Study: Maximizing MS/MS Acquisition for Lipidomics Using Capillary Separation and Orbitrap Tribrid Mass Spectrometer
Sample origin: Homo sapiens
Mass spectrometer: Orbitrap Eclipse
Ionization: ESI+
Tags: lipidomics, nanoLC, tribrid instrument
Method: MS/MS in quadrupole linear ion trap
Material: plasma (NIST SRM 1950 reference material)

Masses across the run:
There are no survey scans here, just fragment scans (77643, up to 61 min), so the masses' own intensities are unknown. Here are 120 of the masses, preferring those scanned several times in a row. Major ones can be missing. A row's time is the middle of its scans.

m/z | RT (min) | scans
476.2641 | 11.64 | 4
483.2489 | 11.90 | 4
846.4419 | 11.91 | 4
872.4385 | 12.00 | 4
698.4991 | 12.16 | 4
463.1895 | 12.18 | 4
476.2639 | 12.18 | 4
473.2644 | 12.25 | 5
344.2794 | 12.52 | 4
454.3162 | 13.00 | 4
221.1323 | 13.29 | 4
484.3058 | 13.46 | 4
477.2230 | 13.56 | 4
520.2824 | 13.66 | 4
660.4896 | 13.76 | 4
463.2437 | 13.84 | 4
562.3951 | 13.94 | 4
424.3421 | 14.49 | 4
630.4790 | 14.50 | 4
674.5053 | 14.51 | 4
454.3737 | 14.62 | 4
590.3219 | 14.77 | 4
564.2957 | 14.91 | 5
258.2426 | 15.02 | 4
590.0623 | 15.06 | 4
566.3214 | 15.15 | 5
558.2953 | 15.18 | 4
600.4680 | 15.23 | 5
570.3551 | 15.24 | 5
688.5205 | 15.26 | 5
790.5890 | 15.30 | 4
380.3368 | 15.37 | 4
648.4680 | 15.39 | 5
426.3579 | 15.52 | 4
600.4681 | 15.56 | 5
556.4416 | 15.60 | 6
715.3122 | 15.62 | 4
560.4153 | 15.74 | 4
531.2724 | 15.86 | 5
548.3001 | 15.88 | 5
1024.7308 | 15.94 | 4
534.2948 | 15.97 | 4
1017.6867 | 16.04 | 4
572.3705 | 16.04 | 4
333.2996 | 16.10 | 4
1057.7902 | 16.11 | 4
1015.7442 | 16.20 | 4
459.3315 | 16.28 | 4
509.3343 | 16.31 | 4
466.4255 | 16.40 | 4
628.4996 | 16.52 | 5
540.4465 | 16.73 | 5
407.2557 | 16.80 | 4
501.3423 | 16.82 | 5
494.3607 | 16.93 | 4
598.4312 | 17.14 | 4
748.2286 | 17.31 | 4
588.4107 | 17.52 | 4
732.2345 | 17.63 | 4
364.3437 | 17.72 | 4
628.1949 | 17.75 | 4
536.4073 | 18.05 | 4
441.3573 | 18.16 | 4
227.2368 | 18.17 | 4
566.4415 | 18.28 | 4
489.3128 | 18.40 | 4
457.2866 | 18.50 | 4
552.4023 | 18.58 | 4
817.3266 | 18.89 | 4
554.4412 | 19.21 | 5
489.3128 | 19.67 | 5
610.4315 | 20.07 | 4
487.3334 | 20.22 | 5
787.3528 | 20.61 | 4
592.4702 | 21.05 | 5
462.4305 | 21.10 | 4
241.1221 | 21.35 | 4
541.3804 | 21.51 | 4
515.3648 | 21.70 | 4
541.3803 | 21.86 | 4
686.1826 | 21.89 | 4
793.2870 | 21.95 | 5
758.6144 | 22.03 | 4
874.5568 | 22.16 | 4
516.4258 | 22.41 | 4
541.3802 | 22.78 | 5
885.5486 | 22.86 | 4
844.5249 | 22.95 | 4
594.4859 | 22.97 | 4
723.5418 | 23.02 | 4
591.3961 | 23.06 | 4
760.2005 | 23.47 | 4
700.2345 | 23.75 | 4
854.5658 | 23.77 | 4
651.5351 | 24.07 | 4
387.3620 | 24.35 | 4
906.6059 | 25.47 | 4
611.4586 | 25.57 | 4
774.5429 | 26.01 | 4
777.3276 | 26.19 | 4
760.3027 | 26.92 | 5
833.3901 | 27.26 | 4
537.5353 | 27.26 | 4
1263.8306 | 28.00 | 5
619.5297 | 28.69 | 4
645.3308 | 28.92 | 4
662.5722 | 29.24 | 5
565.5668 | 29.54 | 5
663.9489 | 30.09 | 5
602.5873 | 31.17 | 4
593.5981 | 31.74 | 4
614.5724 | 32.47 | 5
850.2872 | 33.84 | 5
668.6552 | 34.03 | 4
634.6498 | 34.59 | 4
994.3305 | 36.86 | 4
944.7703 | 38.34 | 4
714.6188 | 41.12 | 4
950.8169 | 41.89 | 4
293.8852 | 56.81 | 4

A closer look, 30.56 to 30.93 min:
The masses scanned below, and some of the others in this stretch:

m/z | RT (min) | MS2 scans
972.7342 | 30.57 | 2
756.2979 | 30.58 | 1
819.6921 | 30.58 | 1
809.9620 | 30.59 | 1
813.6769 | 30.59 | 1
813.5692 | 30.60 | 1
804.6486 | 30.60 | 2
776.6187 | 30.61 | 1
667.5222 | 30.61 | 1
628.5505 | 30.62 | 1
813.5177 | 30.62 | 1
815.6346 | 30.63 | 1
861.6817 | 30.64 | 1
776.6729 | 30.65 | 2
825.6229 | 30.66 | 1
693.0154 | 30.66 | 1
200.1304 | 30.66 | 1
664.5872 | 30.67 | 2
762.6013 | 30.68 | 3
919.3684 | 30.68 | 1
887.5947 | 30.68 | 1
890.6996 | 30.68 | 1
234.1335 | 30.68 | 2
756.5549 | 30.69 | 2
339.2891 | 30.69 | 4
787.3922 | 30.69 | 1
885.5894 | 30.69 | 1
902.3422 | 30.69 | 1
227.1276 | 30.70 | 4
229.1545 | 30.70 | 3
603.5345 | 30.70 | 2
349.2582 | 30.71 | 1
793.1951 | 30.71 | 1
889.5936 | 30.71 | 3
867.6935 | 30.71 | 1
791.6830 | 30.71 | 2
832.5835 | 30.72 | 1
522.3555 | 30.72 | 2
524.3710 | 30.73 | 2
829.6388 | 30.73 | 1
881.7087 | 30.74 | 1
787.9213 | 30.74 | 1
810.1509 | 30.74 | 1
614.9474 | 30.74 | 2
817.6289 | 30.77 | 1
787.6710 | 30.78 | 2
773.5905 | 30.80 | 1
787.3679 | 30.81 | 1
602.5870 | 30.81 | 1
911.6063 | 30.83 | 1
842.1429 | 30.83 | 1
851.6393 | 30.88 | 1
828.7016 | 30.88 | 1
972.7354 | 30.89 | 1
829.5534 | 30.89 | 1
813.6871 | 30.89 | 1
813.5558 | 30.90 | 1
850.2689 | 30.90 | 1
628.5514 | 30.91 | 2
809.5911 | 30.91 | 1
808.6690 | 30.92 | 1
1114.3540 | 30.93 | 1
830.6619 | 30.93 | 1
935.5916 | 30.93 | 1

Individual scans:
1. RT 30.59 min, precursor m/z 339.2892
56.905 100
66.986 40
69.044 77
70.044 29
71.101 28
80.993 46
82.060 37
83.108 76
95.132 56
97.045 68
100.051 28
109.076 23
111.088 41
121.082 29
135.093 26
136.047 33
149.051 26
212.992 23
The ion is C21H39O3+. This scan alone may not settle the call. Some main peaks are unassigned, so the spectrum may be mixed.

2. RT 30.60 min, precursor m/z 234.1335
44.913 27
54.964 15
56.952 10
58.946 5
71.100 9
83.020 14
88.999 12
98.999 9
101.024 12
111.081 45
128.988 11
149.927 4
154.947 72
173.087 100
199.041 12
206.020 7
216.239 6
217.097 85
Best ion formula, uncertain: C10H20NO5+. This scan alone may not settle the call. Some main peaks are unassigned, so the spectrum may be mixed.

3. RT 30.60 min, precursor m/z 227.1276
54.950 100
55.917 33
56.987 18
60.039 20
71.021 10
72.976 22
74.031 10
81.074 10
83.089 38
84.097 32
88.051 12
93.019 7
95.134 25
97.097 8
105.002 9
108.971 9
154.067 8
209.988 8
The ion is C12H19O4+. This scan alone may not settle the call. Some main peaks are unassigned, so the spectrum may be mixed.

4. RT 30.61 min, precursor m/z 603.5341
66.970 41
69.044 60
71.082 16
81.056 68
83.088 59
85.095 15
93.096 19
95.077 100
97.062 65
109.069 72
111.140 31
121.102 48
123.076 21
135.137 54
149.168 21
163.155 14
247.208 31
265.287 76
Best ion formula, uncertain: C39H71O4+.

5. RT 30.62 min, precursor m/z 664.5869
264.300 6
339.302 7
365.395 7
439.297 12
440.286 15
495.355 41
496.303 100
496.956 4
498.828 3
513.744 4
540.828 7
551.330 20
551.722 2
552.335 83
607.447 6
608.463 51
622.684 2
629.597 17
Best ion formula, uncertain: C41H78NO5+. This scan alone may not settle the call. Some main peaks are unassigned, so the spectrum may be mixed.

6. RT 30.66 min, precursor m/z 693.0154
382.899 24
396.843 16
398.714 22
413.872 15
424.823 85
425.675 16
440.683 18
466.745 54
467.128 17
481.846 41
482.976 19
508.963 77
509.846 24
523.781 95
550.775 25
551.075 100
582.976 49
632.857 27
Likely inorganic or metal-containing ion. Confidence 0.65.

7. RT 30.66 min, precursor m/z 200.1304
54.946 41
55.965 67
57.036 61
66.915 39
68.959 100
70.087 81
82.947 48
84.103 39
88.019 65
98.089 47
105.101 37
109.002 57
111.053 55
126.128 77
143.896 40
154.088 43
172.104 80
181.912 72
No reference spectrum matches. Formula: undetermined. Losses from the precursor: C2H6O to 154.088.

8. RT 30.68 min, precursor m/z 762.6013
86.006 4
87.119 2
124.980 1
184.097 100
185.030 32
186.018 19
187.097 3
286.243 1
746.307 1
Likely the lipid PC 34:0 (C42H84NO8P, [M+H]+). Confidence 0.73.
Annotated peaks: 184.097: C9H14NO3+

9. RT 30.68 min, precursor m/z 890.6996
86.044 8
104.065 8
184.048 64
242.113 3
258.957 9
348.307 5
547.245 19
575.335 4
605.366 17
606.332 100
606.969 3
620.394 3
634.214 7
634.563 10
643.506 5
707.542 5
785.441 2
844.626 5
Best ion formula, uncertain: C53H97NO7P+. Some main peaks are unassigned, so the spectrum may be mixed.

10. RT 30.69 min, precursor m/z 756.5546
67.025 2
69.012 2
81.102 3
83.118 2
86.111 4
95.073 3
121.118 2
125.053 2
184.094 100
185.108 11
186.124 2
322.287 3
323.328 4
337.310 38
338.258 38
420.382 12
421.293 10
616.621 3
The ion is C42H79NO8P+. This scan alone may not settle the call.

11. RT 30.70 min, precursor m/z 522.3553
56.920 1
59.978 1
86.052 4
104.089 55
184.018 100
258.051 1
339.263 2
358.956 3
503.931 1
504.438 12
The ion is C26H53NO7P+. This scan alone may not settle the call. Some main peaks are unassigned, so the spectrum may be mixed.

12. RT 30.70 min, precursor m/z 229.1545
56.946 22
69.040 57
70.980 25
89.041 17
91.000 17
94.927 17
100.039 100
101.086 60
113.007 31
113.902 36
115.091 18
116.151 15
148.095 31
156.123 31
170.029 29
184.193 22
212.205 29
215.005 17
Best ion formula, uncertain: C11H21N2O3+. This scan alone may not settle the call. Some main peaks are unassigned, so the spectrum may be mixed.

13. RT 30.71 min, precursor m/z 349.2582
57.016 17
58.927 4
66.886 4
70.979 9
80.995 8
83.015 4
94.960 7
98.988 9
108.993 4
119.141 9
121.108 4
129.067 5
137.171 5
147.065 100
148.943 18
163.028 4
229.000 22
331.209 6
Best ion formula, uncertain: C18H37O6+. Confidence 0.57.
Annotated peaks: 147.065: C6H11O4+

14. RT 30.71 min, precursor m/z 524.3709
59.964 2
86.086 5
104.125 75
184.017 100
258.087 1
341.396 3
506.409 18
Best ion formula, uncertain: C26H55NO7P+. This scan alone may not settle the call.

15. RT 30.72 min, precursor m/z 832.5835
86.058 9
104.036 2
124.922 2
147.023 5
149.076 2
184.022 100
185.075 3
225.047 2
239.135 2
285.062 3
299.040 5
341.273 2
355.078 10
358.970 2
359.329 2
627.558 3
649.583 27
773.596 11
The ion is C48H83NO8P+. This scan alone may not settle the call.

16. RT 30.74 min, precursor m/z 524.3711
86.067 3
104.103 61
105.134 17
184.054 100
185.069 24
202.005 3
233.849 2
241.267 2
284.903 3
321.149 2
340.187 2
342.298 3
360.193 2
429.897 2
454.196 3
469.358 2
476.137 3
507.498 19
The ion is C26H55NO7P+. Some main peaks are unassigned, so the spectrum may be mixed.

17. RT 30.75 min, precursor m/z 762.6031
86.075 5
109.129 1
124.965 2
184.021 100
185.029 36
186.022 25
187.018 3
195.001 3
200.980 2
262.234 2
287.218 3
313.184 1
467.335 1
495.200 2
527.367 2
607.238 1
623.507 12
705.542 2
Best ion formula, uncertain: C42H85NO8P+. This scan alone may not settle the call.

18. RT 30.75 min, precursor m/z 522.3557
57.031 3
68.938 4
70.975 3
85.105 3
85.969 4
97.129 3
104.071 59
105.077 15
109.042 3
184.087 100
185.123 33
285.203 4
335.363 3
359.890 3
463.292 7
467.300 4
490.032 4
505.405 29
Best ion formula, uncertain: C26H53NO7P+. Confidence 0.67.
Annotated peaks: 104.071: C4H10NO2+; 184.087: C13H12O+•

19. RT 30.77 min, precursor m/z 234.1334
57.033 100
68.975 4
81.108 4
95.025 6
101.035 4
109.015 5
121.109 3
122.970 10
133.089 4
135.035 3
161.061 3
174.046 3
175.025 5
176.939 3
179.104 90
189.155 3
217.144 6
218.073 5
Best ion formula, uncertain: C10H20NO5+. Confidence 0.80.
Annotated peaks: 57.033: C3H5O+

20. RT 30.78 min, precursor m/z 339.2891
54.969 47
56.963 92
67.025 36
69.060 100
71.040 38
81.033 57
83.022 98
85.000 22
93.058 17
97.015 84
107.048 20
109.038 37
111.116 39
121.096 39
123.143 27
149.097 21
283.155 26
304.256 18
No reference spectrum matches. Formula: undetermined.

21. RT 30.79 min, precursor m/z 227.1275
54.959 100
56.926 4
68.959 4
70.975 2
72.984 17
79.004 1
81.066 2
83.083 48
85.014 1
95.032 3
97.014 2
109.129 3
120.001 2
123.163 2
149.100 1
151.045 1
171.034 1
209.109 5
The ion is C12H19O4+. This scan alone may not settle the call. Some main peaks are unassigned, so the spectrum may be mixed.

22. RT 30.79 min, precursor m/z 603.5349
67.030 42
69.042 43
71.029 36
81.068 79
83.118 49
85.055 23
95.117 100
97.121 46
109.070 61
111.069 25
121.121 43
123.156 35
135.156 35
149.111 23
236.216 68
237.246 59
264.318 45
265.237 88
Best ion formula, uncertain: C39H71O4+.

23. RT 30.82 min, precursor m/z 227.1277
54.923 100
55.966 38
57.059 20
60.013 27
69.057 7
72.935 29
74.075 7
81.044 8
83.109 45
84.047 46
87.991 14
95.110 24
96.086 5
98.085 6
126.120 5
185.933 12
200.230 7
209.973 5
The ion is C12H19O4+. This scan alone may not settle the call. Some main peaks are unassigned, so the spectrum may be mixed.

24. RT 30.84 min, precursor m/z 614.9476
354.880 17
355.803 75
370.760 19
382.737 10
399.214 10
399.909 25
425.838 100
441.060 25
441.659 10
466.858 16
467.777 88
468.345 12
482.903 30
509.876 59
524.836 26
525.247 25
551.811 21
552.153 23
Likely inorganic or metal-containing ion. Confidence 0.65.

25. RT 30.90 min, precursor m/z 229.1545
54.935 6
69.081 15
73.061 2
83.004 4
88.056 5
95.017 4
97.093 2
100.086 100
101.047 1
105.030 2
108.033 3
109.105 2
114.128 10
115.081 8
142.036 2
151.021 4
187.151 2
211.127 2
Best ion formula, uncertain: C11H21N2O3+. This scan alone may not settle the call. Some main peaks are unassigned, so the spectrum may be mixed.

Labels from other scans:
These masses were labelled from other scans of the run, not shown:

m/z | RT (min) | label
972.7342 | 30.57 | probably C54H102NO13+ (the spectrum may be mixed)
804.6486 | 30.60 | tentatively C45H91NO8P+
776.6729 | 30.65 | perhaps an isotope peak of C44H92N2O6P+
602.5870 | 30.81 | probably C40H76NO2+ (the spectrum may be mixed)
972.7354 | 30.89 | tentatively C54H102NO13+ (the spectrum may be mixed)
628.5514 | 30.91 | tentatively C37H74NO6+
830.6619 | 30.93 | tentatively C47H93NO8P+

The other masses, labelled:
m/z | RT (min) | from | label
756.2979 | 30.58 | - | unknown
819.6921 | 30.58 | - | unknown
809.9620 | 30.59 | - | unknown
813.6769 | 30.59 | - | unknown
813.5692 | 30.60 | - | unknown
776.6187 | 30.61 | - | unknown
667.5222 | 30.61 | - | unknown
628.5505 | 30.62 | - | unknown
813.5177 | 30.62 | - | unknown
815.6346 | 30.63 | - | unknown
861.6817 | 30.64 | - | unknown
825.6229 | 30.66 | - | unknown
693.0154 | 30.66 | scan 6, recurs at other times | probably an inorganic or metal-containing ion (perhaps background, or a peak's tail)
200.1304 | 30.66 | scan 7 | unknown
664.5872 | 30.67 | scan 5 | tentatively C41H78NO5+ (the spectrum may be mixed)
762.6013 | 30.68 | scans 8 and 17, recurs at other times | likely PC 34:0, C42H84NO8P [M+H]+ (perhaps background, or a peak's tail)
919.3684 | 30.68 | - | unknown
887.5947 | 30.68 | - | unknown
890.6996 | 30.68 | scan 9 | tentatively C53H97NO7P+ (the spectrum may be mixed)
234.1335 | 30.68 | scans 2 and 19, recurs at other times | tentatively C10H20NO5+ (the spectrum may be mixed) (perhaps background, or a peak's tail)
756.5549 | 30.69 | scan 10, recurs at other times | probably C42H79NO8P+ (perhaps background, or a peak's tail)
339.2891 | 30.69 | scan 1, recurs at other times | probably C21H39O3+ (the spectrum may be mixed) (perhaps background, or a peak's tail)
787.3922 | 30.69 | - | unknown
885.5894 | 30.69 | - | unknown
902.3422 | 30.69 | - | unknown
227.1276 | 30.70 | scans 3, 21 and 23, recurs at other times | probably C12H19O4+ (the spectrum may be mixed) (perhaps background, or a peak's tail)
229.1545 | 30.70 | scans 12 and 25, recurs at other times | tentatively C11H21N2O3+ (the spectrum may be mixed) (perhaps background, or a peak's tail)
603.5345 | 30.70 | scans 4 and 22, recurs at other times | tentatively C39H71O4+ (perhaps background, or a peak's tail)
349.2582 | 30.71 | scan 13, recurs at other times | tentatively C18H37O6+ (perhaps background, or a peak's tail)
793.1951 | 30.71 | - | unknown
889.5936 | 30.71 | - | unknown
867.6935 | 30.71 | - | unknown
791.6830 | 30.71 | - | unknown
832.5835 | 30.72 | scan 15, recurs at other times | probably C48H83NO8P+ (perhaps background, or a peak's tail)
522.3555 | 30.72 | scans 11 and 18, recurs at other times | probably C26H53NO7P+ (the spectrum may be mixed) (perhaps background, or a peak's tail)
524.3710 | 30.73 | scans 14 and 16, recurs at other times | tentatively C26H55NO7P+ (perhaps background, or a peak's tail)
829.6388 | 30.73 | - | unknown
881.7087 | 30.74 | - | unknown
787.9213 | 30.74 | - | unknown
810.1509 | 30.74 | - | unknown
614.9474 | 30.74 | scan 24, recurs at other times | probably an inorganic or metal-containing ion (perhaps background, or a peak's tail)
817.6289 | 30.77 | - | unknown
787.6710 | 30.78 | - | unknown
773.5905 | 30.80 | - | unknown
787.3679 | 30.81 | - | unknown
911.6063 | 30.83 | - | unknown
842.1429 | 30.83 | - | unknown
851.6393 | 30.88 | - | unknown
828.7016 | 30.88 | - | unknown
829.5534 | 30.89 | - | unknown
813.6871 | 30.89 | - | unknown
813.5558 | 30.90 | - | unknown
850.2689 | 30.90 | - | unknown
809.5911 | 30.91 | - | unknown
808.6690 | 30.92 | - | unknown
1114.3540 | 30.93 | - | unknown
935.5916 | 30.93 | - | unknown